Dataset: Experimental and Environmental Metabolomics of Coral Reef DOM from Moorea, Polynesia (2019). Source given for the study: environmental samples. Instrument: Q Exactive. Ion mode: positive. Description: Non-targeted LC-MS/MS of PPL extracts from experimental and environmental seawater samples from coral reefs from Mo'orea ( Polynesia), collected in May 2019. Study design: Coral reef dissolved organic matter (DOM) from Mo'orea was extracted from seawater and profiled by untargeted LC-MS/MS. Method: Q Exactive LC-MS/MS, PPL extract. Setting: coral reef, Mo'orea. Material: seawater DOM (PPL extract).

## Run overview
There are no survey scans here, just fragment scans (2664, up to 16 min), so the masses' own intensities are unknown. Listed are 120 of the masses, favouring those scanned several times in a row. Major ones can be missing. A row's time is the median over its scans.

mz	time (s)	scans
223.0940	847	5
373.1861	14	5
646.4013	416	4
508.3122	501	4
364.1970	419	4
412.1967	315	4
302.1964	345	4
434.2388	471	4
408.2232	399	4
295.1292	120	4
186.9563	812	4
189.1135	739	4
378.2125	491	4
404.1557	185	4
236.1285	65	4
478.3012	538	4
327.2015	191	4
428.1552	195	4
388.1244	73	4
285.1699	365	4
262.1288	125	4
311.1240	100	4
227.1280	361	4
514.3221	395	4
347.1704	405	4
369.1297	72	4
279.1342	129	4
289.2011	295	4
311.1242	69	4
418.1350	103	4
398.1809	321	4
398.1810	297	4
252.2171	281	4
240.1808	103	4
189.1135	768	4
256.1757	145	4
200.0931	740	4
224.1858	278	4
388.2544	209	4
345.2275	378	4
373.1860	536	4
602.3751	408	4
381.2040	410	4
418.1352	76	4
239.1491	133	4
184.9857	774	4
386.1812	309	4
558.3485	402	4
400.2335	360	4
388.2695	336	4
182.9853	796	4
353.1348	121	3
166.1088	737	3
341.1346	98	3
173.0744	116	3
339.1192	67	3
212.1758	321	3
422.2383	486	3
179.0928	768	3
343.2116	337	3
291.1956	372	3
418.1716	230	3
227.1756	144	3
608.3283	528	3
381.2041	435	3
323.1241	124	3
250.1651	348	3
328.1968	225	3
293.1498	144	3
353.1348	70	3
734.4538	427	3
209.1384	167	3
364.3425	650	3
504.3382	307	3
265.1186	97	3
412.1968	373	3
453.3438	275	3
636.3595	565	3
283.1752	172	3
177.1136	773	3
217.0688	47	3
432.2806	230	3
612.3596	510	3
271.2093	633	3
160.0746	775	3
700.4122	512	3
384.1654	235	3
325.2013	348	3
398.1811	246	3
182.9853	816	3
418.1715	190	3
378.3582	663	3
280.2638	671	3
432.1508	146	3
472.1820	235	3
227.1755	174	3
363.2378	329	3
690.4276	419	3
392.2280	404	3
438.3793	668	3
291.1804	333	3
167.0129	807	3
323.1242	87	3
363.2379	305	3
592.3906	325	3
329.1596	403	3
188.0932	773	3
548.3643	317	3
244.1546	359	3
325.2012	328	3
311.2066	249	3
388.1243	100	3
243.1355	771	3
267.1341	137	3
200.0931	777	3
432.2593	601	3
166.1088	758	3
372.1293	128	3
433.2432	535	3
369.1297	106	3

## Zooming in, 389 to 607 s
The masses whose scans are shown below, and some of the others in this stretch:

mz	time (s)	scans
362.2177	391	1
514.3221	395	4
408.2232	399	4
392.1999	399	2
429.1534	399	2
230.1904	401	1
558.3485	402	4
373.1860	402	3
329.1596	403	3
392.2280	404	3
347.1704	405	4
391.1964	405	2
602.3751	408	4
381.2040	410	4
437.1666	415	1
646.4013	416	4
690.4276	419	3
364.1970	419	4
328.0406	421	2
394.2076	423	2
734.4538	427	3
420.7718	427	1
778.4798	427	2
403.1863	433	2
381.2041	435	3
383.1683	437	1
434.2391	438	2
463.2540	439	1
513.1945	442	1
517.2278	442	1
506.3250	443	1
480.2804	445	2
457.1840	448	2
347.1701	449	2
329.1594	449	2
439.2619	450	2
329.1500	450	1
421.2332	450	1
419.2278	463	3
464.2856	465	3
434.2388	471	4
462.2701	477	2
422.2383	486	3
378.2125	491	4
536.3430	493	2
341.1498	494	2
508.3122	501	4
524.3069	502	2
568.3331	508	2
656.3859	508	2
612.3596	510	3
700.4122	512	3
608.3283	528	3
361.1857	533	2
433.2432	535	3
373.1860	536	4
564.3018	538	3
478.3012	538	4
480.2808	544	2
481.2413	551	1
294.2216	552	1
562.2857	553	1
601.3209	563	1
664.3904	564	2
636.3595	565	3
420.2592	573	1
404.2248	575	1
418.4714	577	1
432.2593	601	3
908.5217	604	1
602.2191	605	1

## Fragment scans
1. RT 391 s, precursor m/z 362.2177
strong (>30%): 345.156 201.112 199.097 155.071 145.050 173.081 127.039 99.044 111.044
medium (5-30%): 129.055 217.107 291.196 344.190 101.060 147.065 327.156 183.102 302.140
Tentative composition C17H32NO7+.
Annotated peaks: 217.107: C10H17O5+ | 201.112: C10H17O4+ | 199.097: C10H15O4+ | 183.102: C10H15O3+ | 173.081: C8H13O4+ | 155.071: C8H11O3+ | 147.065: C6H11O4+ | 145.050: C6H9O4+ | 129.055: C6H9O3+ | 127.039: C6H7O3+ | 111.044: C6H7O2+ | 101.060: C5H9O2+ | 99.044: C5H7O2+

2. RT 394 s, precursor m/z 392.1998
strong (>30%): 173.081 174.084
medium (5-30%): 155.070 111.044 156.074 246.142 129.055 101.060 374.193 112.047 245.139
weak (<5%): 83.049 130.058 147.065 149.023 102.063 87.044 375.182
Ion C18H31O9+, likely [M+H]+ of C18H30O9; structure open. What was isolated is the M+1 isotope of that ion.

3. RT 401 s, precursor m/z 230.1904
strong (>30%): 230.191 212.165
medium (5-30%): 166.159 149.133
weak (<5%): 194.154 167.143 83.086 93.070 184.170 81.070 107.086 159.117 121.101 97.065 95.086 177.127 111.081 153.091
Small ions: 149.133 C11H17+, 107.086 C8H11+, 93.070 C7H9+, 83.086 C6H11+, 81.070 C6H9+. Formula: undetermined. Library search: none.

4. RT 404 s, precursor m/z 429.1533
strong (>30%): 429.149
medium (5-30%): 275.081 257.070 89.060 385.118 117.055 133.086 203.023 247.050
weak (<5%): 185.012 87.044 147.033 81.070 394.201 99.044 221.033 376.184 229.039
Small ions: 133.086 C6H13O3+, 117.055 C5H9O3+, 99.044 C5H7O2+, 89.060 C4H9O2+, 87.044 C4H7O2+, 81.070 C6H9+. Formula: undetermined. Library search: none.

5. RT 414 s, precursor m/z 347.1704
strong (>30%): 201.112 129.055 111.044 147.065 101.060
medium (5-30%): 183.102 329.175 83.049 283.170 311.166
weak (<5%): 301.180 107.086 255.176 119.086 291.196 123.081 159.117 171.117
Ion C16H27O8+, likely [M+H]+ of C16H26O8; structure open.
Candidates for C16H26O8 [M+H]+, with the chance of each: 6-[4-(5-carboxypentanoyloxy)butoxy]-6-oxohexanoic acid, O=C(O)CCCCC(=O)OCCCCOC(=O)CCCCC(=O)O (0.41) | 6-[3-(5-carboxypentanoyloxy)butoxy]-6-oxohexanoic acid, CC(CCOC(=O)CCCCC(=O)O)OC(=O)CCCCC(=O)O (0.15) | CC(COC(=O)CCCCC(=O)O)COC(=O)CCCCC(=O)O (0.05) | other (0.39)
Annotated peaks: 201.112: C10H17O4+ | 183.102: C10H15O3+ | 147.065: C6H11O4+ | 129.055: C6H9O3+ | 111.044: C6H7O2+ | 101.060: C5H9O2+ | 83.049: C5H7O+

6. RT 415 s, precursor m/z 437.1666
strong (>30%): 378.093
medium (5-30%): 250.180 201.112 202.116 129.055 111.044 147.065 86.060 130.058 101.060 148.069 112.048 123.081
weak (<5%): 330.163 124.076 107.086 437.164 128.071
Losses from the precursor: C3H9N to 378.093. Small ions: 147.065 C6H11O4+, 129.055 C6H9O3+, 123.081 C8H11O+, 111.044 C6H7O2+, 101.060 C5H9O2+, 86.060 C4H8NO+. Formula: undetermined. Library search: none.

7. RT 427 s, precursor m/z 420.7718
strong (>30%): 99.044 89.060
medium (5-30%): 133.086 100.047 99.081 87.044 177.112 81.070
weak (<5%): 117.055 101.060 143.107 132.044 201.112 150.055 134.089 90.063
Small ions: 133.086 C6H13O3+, 99.081 C6H11O+, 99.044 C5H7O2+, 89.060 C4H9O2+, 87.044 C4H7O2+, 81.070 C6H9+. Formula: undetermined. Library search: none.

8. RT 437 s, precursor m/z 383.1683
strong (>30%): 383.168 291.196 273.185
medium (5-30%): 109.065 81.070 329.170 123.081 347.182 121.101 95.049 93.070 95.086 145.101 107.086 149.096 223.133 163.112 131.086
Ion C17H28NaO8+, likely [M+Na]+ of C17H28O8; structure open. Likely class: Carboxylic acids and derivatives. Another ion of the same compound would help confirm this.
Annotated peaks: 383.168: C17H28NaO8+ (precursor) | 223.133: C13H19O3+ | 163.112: C11H15O+ | 149.096: C10H13O+ | 145.101: C11H13+ | 131.086: C10H11+ | 123.081: C8H11O+ | 121.101: C9H13+ | 109.065: C7H9O+ | 107.086: C8H11+ | 95.086: C7H11+ | 95.049: C6H7O+ | 93.070: C7H9+ | 81.070: C6H9+

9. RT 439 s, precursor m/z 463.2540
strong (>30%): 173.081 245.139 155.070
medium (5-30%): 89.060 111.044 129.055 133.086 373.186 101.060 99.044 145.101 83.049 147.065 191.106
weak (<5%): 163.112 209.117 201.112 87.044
Ion C22H39O10+, likely [M+H]+ of C22H38O10; structure open.
Annotated peaks: 373.186: C18H29O8+ (C4H10O2 lost) | 245.139: C12H21O5+ | 209.117: C12H17O3+ | 201.112: C10H17O4+ | 191.106: C12H15O2+ | 173.081: C8H13O4+ | 163.112: C11H15O+ | 155.070: C8H11O3+ | 147.065: C6H11O4+ | 145.101: C11H13+ | 133.086: C6H13O3+ | 129.055: C6H9O3+ | 111.044: C6H7O2+ | 101.060: C5H9O2+ | 99.044: C5H7O2+ | 89.060: C4H9O2+ | 87.044: C4H7O2+ | 83.049: C5H7O+

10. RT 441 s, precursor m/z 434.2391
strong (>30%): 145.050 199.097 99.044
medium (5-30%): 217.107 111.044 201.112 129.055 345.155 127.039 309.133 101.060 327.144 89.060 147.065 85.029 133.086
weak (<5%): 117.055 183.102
Ion C20H36NO9+, likely [M+NH4]+ of C20H32O9; structure open.
Annotated peaks: 345.155: C16H25O8+ (C4H11NO lost) | 217.107: C10H17O5+ | 201.112: C10H17O4+ | 199.097: C10H15O4+ | 147.065: C6H11O4+ | 145.050: C6H9O4+ | 133.086: C6H13O3+ | 129.055: C6H9O3+ | 127.039: C6H7O3+ | 111.044: C6H7O2+ | 101.060: C5H9O2+ | 99.044: C5H7O2+ | 89.060: C4H9O2+ | 85.029: C4H5O2+

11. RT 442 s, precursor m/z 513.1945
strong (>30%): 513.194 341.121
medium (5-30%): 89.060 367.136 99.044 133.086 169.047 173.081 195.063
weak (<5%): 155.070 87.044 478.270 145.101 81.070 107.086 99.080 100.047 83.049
Ion C22H34NaO12+, likely [M+Na]+ of C22H34O12; structure open. Likely class: Carboxylic acids and derivatives.
Candidates for C22H34O12 [M+Na]+, with the chance of each: O=C(O)CCCCC(=O)OCCOC(=O)CCCCC(=O)OCCOC(=O)CCCCC(=O)O (in silico) (0.13) | other (0.87)
Annotated peaks: 513.194: C22H34NaO12+ (precursor) | 367.136: C16H24NaO8+ | 341.121: C14H22NaO8+ | 195.063: C8H12NaO4+ | 173.081: C8H13O4+ | 169.047: C6H10NaO4+ | 155.070: C8H11O3+ | 145.101: C11H13+ | 133.086: C6H13O3+ | 107.086: C8H11+ | 99.080: C6H11O+ | 99.044: C5H7O2+ | 89.060: C4H9O2+ | 87.044: C4H7O2+ | 83.049: C5H7O+ | 81.070: C6H9+

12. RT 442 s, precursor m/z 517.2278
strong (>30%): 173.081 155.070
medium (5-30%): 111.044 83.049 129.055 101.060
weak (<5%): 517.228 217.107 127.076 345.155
Ion C24H37O12+, likely [M+H]+ of C24H36O12; structure open. Likely class: Carboxylic acids and derivatives.
Candidates for C24H36O12 [M+H]+, with the chance of each: O=C1CCCCC(=O)OCCOC(=O)CCCCC(=O)OCCOC(=O)CCCCC(=O)OCCO1 (in silico) (0.20) | other (0.80)
Annotated peaks: 517.228: C24H37O12+ (precursor) | 217.107: C10H17O5+ | 173.081: C8H13O4+ | 155.070: C8H11O3+ | 129.055: C6H9O3+ | 111.044: C6H7O2+ | 101.060: C5H9O2+ | 83.049: C5H7O+

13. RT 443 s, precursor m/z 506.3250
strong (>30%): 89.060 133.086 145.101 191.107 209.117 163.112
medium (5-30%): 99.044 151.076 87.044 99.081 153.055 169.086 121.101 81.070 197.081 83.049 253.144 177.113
Formula candidates: C25H49NO7P+, score 0.55. Top candidate: [M+H]+ of C25H48NO7P. If C25H49NO7P+: fragments: 253.144 C14H21O4+, 209.117 C12H17O3+, 197.081 C10H13O4+, 191.107 C12H15O2+, 169.086 C9H13O3+, 163.112 C11H15O+, 153.055 C8H9O3+, 151.076 C9H11O2+, 145.101 C11H13+, 121.101 C9H13+, 99.081 C6H11O+, 99.044 C5H7O2+, 87.044 C4H7O2+, 83.049 C5H7O+, 81.070 C6H9+. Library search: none.

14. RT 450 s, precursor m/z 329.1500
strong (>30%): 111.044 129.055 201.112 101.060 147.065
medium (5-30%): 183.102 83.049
Tentative composition C18H21N2O4+. Another ion of the same compound would help confirm this.
Annotated peaks: 201.112: C10H17O4+ | 183.102: C10H15O3+ | 147.065: C6H11O4+ | 129.055: C6H9O3+ | 111.044: C6H7O2+ | 101.060: C5H9O2+ | 83.049: C5H7O+

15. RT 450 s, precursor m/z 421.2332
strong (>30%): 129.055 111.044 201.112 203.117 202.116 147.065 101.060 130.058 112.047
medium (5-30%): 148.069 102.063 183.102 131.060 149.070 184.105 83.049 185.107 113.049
Formula candidates: C18H39NaO7P+, score 0.51. Top candidate: [M+Na]+ of C18H39O7P. If C18H39NaO7P+: fragment formulas: 201.112 C10H17O4+, 183.102 C10H15O3+, 147.065 C6H11O4+, 129.055 C6H9O3+, 111.044 C6H7O2+, 101.060 C5H9O2+, 83.049 C5H7O+. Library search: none.

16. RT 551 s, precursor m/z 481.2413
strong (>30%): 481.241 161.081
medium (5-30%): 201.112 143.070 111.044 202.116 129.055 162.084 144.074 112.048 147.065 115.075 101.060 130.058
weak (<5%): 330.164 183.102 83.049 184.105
Ion C23H38NaO9+, likely [M+Na]+ of C23H38O9; structure open. Another ion of the same compound would help confirm this.
Annotated peaks: 481.241: C23H38NaO9+ (precursor) | 201.112: C10H17O4+ | 183.102: C10H15O3+ | 161.081: C7H13O4+ | 147.065: C6H11O4+ | 143.070: C7H11O3+ | 129.055: C6H9O3+ | 115.075: C6H11O2+ | 111.044: C6H7O2+ | 101.060: C5H9O2+ | 83.049: C5H7O+

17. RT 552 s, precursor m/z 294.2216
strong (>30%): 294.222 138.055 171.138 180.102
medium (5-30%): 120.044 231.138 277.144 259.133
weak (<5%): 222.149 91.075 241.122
Formula: undetermined. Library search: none.

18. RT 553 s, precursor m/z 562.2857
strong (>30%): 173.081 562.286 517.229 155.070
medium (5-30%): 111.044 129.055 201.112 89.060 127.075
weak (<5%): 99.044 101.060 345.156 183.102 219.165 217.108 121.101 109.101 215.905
Tentative composition C26H44NO12+.
Annotated peaks: 562.286: C26H44NO12+ (precursor) | 517.229: C24H37O12+ (C2H7N lost) | 201.112: C10H17O4+ | 173.081: C8H13O4+ | 155.070: C8H11O3+ | 129.055: C6H9O3+ | 127.075: C7H11O2+ | 111.044: C6H7O2+ | 101.060: C5H9O2+ | 99.044: C5H7O2+ | 89.060: C4H9O2+

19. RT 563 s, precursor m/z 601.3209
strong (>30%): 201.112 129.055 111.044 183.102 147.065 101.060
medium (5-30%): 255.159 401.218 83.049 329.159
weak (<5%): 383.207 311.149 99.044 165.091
Likely (AA-BD)3 cyclic, O=C1CCCCC(=O)OCCCCOC(=O)CCCCC(=O)OCCCCOC(=O)CCCCC(=O)OCCCCO1 or a close isomer (C30H48O12, [M+H]+). Likely class: Carboxylic acids and derivatives.
Candidates for C30H48O12 [M+H]+, with the chance of each: (AA-BD)3 cyclic, O=C1CCCCC(=O)OCCCCOC(=O)CCCCC(=O)OCCCCOC(=O)CCCCC(=O)OCCCCO1 (0.46) | other (0.54)
Annotated peaks: 401.218: C20H33O8+ | 329.159: C16H25O7+ | 255.159: C14H23O4+ | 201.112: C10H17O4+ | 183.102: C10H15O3+ | 147.065: C6H11O4+ | 129.055: C6H9O3+ | 111.044: C6H7O2+ | 101.060: C5H9O2+ | 83.049: C5H7O+

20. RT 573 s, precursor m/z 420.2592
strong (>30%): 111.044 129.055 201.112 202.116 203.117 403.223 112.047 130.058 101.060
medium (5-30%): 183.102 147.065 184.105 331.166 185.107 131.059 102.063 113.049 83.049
Ion C20H38NO8+, likely [M+NH4]+ of C20H34O8; structure open.

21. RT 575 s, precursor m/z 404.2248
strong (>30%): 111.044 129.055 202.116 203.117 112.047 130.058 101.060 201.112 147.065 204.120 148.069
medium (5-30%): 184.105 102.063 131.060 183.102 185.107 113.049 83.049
Small ions: 147.065 C6H11O4+, 129.055 C6H9O3+, 111.044 C6H7O2+, 101.060 C5H9O2+, 83.049 C5H7O+. Formula: undetermined. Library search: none.

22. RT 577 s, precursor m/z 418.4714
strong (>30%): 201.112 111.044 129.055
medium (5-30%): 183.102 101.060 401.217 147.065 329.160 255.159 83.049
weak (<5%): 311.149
Small ions: 147.065 C6H11O4+, 129.055 C6H9O3+, 111.044 C6H7O2+, 101.060 C5H9O2+, 83.049 C5H7O+. Formula: undetermined. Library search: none.

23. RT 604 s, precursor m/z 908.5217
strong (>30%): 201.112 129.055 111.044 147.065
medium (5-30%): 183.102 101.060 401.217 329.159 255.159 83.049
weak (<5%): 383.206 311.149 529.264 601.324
Ion C44H78NO18+, likely [M+NH4]+ of C44H74O18; structure open.
Annotated peaks: 401.217: C20H33O8+ | 329.159: C16H25O7+ | 255.159: C14H23O4+ | 201.112: C10H17O4+ | 183.102: C10H15O3+ | 147.065: C6H11O4+ | 129.055: C6H9O3+ | 111.044: C6H7O2+ | 101.060: C5H9O2+ | 83.049: C5H7O+

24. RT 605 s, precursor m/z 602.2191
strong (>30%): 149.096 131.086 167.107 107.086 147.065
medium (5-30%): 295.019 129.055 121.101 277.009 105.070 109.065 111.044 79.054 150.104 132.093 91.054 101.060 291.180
Small ions: 149.096 C10H13O+, 147.065 C6H11O4+, 131.086 C10H11+, 129.055 C6H9O3+, 121.101 C9H13+, 111.044 C6H7O2+, 109.065 C7H9O+, 107.086 C8H11+, 105.070 C8H9+, 101.060 C5H9O2+, 91.054 C7H7+, 79.054 C6H7+. Formula candidates: C21H42NNaO15P+, score 0.19. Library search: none.

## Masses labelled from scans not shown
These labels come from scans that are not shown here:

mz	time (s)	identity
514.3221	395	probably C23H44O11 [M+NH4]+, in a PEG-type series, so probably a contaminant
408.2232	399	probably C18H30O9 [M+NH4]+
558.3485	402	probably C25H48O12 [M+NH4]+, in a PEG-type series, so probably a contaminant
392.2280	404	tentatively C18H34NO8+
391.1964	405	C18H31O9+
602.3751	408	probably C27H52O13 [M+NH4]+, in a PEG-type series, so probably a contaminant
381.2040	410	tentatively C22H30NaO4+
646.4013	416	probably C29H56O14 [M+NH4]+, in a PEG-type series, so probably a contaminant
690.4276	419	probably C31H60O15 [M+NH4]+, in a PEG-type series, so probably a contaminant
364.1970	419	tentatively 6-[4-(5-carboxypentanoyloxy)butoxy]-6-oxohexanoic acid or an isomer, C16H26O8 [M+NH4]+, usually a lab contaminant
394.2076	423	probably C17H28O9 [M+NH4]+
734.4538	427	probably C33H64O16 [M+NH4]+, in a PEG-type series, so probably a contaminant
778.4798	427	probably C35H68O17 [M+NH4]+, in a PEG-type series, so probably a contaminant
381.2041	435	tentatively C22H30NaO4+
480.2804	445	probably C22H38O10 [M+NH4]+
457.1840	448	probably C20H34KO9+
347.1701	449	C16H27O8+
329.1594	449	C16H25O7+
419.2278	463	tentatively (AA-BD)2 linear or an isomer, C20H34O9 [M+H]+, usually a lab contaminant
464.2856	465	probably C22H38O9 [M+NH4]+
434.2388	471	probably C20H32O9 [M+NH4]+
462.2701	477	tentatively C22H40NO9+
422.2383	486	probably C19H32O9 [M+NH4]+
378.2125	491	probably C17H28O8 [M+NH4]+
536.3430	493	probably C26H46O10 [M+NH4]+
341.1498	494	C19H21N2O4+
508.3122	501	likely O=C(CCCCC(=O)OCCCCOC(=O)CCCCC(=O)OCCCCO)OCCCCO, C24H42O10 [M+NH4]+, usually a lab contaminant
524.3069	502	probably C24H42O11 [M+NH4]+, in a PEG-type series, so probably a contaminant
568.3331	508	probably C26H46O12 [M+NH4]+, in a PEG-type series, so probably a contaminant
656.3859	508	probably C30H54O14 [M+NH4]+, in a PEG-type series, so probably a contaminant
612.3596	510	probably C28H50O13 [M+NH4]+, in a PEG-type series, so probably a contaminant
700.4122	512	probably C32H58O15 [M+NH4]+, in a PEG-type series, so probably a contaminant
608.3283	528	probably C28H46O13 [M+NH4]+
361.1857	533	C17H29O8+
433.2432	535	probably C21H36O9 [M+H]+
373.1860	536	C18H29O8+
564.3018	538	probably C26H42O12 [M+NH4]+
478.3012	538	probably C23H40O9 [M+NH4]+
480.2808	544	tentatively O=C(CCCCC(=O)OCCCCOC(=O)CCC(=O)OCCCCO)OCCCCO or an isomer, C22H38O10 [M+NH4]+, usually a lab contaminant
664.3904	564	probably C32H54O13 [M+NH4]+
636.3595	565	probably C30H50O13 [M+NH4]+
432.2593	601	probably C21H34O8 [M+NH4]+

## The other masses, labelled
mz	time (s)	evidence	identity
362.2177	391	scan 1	tentatively C17H32NO7+
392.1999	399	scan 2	perhaps an isotope peak of C18H31O9+
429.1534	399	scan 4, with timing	probably [M+K]+ of the molecule that gives 408.2232 (C18H30O9)
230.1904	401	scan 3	unlabelled
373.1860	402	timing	probably [M+H-H2O]+ of the molecule that gives 408.2232 (C18H30O9)
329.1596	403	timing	probably [M+H-H2O]+ of the molecule that gives 347.1704 (C16H26O8)
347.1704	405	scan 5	probably C16H26O8 [M+H]+
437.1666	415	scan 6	unlabelled
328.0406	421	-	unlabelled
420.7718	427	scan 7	unlabelled
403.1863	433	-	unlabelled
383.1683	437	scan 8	probably C17H28O8 [M+Na]+
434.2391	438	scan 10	probably C20H32O9 [M+NH4]+
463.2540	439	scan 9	probably C22H38O10 [M+H]+
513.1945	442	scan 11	probably C22H34O12 [M+Na]+
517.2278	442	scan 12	probably C24H36O12 [M+H]+
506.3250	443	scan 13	unlabelled
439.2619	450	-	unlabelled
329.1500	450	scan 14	tentatively C18H21N2O4+
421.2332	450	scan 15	unlabelled
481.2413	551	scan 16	probably C23H38O9 [M+Na]+
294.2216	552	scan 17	unlabelled
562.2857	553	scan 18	tentatively C26H44NO12+
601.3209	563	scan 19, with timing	likely (AA-BD)3 cyclic or an isomer, C30H48O12 [M+H]+, usually a lab contaminant, though it may just be [M+H-H2O]+ of the molecule that gives 636.3595 (C30H50O13)
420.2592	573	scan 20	probably C20H34O8 [M+NH4]+
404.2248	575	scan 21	unlabelled
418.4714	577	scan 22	unlabelled
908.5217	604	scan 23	probably C44H74O18 [M+NH4]+
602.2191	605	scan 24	unlabelled

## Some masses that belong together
- At 399 s, 3 masses probably come from one molecule, C18H30O9: 408.2232 [M+NH4]+, 429.1534 [M+K]+ and 373.1860 [M+H-H2O]+.
- At 405 s, 2 masses probably come from one molecule, C16H26O8: 347.1704 [M+H]+ and 329.1596 [M+H-H2O]+.